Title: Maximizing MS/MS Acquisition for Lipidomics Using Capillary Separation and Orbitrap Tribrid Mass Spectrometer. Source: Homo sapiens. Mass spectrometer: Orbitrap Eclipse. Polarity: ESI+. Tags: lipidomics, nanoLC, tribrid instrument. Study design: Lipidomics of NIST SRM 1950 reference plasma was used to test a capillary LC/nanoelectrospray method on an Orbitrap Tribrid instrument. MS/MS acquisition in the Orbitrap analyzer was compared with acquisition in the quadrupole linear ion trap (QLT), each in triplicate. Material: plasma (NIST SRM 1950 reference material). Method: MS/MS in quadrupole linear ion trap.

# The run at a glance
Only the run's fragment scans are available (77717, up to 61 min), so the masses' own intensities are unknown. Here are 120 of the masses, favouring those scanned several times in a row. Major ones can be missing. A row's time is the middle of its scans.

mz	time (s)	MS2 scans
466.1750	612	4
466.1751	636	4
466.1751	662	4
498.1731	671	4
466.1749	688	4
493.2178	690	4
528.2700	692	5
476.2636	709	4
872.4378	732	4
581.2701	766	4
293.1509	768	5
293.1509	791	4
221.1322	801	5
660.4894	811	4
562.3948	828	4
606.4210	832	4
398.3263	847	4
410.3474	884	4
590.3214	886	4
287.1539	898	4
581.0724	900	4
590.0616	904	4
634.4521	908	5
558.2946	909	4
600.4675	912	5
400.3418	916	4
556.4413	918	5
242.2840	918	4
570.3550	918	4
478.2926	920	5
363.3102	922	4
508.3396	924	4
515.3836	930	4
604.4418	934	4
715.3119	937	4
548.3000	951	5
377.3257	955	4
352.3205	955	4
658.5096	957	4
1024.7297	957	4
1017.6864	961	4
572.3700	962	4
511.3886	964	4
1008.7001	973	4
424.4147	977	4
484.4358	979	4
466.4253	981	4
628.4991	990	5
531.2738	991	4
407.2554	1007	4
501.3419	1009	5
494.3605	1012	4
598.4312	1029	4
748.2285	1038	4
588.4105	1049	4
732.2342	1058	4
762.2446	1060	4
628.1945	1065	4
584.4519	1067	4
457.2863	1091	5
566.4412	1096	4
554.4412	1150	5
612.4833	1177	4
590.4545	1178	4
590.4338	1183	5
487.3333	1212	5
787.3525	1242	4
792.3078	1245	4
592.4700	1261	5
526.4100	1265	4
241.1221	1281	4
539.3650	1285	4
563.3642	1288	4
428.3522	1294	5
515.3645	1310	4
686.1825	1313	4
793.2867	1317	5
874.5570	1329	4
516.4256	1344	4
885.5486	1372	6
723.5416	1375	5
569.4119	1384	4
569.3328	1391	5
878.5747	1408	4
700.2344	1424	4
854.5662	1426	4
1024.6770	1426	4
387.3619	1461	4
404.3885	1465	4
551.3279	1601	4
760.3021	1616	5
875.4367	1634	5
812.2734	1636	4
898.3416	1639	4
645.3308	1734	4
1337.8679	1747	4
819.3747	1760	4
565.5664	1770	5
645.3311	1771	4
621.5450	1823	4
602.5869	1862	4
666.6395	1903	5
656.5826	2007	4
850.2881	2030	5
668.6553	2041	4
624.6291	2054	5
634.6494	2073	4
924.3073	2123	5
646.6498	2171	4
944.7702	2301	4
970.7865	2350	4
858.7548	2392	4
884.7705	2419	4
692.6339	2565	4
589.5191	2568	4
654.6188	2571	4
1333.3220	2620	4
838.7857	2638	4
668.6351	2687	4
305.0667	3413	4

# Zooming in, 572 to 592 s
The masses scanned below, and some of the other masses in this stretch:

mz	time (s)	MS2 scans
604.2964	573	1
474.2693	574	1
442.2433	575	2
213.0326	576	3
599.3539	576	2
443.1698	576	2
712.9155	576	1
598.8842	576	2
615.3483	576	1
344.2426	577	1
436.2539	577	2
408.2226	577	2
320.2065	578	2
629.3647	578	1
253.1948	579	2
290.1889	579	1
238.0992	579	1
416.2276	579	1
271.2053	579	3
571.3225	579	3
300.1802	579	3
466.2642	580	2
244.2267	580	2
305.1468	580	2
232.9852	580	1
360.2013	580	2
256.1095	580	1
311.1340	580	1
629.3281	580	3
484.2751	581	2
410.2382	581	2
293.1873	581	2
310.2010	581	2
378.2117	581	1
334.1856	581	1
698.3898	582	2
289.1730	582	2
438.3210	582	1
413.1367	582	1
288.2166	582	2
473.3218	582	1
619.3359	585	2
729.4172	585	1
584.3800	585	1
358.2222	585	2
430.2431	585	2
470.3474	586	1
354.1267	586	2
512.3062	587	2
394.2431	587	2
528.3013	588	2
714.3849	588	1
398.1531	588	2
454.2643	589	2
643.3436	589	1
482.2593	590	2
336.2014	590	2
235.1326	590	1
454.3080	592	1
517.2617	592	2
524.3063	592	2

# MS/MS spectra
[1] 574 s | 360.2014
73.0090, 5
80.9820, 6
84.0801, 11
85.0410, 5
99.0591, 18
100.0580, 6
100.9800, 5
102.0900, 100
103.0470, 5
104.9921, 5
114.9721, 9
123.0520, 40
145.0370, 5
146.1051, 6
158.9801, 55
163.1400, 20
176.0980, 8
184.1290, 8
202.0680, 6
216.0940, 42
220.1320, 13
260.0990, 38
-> Composition C17H30NO7+; not identified further. A better scan would help confirm this.

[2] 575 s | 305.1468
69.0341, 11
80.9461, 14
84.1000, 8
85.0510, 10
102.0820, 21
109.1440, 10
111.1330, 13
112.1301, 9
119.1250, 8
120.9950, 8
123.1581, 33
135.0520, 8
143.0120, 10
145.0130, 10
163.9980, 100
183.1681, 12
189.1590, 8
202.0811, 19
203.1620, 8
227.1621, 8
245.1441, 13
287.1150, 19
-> Composition C14H22N2NaO4+; not identified further. A better scan would help confirm this.

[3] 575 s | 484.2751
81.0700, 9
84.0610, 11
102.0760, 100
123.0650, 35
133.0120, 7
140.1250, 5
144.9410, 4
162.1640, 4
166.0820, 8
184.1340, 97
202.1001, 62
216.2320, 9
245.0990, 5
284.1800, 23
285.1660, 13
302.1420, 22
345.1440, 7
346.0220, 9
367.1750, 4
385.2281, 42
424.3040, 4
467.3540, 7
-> Formula: undetermined. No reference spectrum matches.

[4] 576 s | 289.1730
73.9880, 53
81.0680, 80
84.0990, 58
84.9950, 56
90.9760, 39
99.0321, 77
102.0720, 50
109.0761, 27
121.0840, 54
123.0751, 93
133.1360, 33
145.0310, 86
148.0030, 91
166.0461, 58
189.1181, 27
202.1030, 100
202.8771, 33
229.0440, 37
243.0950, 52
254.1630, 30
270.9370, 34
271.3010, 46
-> Formula: undetermined. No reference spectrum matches.

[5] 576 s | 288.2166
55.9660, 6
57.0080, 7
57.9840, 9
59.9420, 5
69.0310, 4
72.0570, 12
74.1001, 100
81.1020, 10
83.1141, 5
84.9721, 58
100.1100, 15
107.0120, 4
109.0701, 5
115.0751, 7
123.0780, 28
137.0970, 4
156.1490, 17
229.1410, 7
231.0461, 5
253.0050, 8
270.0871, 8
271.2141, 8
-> Ion formula probably C15H30NO4+. A better scan would help confirm this. Some main peaks are unassigned, so the spectrum may be mixed.

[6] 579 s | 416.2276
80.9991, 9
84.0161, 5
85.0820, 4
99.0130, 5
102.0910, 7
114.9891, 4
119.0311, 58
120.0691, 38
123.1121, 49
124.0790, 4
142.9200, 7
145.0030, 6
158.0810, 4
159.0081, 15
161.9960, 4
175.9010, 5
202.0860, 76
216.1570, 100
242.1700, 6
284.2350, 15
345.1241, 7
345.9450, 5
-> Ion formula probably C20H34NO8+. A better scan would help confirm this. Some main peaks are unassigned, so the spectrum may be mixed.

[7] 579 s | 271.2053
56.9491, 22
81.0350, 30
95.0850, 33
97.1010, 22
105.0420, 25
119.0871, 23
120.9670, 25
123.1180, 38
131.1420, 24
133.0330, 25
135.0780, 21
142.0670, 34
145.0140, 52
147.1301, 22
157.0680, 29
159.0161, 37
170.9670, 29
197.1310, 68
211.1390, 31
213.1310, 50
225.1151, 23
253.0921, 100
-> Formula: undetermined. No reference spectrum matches.

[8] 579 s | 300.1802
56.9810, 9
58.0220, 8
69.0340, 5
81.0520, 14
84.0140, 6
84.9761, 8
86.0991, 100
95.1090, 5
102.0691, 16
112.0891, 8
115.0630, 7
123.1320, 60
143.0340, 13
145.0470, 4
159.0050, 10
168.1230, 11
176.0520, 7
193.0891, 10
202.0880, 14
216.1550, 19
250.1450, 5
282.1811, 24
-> Ion formula probably C15H26NO5+. A better scan would help confirm this. Some main peaks are unassigned, so the spectrum may be mixed.

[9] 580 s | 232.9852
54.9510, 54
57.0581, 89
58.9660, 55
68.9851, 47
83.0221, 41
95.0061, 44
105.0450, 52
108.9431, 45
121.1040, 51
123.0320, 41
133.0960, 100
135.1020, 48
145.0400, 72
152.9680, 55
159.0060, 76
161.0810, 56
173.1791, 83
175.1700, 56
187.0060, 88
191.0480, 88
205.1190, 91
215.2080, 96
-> Formula: undetermined. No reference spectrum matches.

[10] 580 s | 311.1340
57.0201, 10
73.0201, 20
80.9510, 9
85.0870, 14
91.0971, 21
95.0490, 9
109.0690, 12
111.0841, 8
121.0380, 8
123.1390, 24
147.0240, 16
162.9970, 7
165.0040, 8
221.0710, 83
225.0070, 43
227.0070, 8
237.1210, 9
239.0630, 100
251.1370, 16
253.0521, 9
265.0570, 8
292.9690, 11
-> Reads as siloxane background ion. A better scan would help confirm this.

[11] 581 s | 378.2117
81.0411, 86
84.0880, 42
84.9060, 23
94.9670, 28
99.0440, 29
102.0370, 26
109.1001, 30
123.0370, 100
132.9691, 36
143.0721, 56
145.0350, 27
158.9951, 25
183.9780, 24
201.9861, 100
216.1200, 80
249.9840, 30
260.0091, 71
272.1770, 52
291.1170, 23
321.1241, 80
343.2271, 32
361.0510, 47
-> Formula: undetermined. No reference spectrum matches.

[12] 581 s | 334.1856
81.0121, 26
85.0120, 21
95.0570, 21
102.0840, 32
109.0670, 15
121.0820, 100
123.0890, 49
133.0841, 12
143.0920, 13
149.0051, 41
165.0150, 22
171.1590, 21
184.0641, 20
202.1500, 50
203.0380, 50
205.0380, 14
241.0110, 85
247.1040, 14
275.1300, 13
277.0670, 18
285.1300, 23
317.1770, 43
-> Formula: undetermined. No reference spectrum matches.

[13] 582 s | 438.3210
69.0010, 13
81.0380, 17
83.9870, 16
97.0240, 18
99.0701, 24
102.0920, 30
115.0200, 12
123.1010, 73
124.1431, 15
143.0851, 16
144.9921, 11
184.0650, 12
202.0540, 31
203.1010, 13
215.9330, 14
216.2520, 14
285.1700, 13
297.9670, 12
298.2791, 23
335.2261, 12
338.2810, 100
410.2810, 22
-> Ion formula probably C25H44NO5+.

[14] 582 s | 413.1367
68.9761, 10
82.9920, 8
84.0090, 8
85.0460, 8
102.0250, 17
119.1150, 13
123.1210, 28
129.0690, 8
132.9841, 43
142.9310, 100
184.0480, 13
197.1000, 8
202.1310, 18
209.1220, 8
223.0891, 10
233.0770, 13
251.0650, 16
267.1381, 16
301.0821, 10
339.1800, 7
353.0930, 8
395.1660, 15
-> Formula: undetermined. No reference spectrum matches.

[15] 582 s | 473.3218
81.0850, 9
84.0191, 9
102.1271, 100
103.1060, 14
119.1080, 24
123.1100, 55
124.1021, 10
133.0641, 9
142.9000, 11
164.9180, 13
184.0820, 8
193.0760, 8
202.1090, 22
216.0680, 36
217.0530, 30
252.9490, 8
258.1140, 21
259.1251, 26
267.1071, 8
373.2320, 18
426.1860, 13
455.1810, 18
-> Formula: undetermined. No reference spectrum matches.

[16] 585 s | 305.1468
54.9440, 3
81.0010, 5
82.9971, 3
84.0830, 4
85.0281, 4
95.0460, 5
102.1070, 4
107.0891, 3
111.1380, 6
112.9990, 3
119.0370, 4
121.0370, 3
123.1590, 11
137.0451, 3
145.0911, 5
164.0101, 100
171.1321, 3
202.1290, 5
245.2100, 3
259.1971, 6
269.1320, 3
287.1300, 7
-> Composition C14H22N2NaO4+; not identified further. A better scan would help confirm this.
Assigned peaks:
  95.0460 = C4H8NaO+
  85.0281 = C4H5O2+

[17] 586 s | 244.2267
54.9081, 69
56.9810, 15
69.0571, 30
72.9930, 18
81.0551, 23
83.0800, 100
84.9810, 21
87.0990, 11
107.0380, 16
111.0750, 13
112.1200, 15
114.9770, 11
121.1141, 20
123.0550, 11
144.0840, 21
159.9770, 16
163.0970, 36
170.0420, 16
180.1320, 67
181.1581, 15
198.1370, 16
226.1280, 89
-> Ion formula probably C14H30NO2+. A better scan would help confirm this. Some main peaks are unassigned, so the spectrum may be mixed.

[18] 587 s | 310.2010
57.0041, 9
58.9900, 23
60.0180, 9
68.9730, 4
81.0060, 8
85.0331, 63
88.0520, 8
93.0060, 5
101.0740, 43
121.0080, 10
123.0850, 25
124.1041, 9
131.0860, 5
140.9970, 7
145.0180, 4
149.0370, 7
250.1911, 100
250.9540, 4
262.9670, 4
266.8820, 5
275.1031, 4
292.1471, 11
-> Ion formula probably C17H28NO4+. Some main peaks are unassigned, so the spectrum may be mixed.

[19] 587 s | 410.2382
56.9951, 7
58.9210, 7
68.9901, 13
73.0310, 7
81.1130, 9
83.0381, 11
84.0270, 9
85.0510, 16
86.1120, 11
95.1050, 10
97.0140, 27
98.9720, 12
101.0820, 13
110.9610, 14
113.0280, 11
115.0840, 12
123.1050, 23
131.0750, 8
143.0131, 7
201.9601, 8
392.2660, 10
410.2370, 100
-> Formula: undetermined. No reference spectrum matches.

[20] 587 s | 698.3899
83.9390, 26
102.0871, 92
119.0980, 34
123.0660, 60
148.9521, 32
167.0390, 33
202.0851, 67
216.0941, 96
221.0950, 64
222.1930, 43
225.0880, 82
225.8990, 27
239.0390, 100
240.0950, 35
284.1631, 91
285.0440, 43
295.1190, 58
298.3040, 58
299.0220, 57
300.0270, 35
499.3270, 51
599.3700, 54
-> Reads as siloxane background ion. A better scan would help confirm this.

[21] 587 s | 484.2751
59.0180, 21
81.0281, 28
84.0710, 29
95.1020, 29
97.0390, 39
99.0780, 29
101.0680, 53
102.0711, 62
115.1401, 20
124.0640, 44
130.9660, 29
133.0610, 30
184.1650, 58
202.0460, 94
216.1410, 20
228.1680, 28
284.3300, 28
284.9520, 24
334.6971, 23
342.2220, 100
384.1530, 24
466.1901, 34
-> Formula: undetermined. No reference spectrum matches.

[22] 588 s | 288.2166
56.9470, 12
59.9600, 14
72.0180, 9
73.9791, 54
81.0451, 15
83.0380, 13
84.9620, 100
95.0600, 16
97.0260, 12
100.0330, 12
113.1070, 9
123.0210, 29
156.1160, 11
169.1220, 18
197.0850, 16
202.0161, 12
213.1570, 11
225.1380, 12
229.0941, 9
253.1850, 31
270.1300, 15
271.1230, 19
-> Ion formula probably C15H30NO4+. A better scan would help confirm this. Some main peaks are unassigned, so the spectrum may be mixed.

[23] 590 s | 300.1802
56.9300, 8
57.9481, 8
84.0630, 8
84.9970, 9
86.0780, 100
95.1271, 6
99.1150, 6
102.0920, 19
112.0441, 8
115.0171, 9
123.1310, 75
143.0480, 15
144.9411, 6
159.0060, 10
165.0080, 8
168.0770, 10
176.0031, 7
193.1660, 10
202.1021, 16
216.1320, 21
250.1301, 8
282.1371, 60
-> Ion formula probably C15H26NO5+. A better scan would help confirm this. Some main peaks are unassigned, so the spectrum may be mixed.

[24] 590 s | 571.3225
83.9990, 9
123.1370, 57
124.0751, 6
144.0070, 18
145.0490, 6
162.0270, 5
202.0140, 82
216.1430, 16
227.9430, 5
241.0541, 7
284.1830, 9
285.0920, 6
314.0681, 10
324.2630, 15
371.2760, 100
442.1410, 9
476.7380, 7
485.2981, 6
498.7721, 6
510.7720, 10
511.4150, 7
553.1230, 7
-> Formula: undetermined. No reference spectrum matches.

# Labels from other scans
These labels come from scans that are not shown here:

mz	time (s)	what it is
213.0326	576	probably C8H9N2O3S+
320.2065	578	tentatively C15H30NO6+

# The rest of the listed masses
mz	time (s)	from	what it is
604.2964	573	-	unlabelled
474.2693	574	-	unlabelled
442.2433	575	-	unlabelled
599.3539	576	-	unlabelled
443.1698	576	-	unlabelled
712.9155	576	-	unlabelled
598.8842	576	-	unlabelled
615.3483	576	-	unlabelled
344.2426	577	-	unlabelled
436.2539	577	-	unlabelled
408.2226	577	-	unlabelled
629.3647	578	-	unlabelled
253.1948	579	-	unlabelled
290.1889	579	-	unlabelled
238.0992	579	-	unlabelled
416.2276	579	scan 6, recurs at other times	tentatively C20H34NO8+ (the spectrum may be mixed) (perhaps background, or a peak's tail)
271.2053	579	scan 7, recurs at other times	unlabelled (perhaps background, or a peak's tail)
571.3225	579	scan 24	unlabelled
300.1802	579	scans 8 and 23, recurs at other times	tentatively C15H26NO5+ (the spectrum may be mixed) (perhaps background, or a peak's tail)
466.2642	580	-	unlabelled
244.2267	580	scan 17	tentatively C14H30NO2+ (the spectrum may be mixed)
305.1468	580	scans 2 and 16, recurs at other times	probably C14H22N2NaO4+ (perhaps background, or a peak's tail)
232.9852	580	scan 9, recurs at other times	unlabelled (perhaps background, or a peak's tail)
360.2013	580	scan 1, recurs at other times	probably C17H30NO7+ (perhaps background, or a peak's tail)
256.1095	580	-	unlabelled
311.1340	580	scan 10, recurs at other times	probably a siloxane background ion (perhaps background, or a peak's tail)
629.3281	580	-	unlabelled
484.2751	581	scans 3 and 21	unlabelled
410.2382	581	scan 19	unlabelled
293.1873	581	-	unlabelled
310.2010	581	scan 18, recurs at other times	tentatively C17H28NO4+ (the spectrum may be mixed) (perhaps background, or a peak's tail)
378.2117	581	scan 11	unlabelled
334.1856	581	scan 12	unlabelled
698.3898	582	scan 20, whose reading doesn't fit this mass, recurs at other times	unlabelled (perhaps background, or a peak's tail)
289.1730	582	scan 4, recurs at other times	unlabelled (perhaps background, or a peak's tail)
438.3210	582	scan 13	tentatively C25H44NO5+
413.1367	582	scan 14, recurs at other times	unlabelled (perhaps background, or a peak's tail)
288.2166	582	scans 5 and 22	tentatively C15H30NO4+ (the spectrum may be mixed)
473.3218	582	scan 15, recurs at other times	unlabelled (perhaps background, or a peak's tail)
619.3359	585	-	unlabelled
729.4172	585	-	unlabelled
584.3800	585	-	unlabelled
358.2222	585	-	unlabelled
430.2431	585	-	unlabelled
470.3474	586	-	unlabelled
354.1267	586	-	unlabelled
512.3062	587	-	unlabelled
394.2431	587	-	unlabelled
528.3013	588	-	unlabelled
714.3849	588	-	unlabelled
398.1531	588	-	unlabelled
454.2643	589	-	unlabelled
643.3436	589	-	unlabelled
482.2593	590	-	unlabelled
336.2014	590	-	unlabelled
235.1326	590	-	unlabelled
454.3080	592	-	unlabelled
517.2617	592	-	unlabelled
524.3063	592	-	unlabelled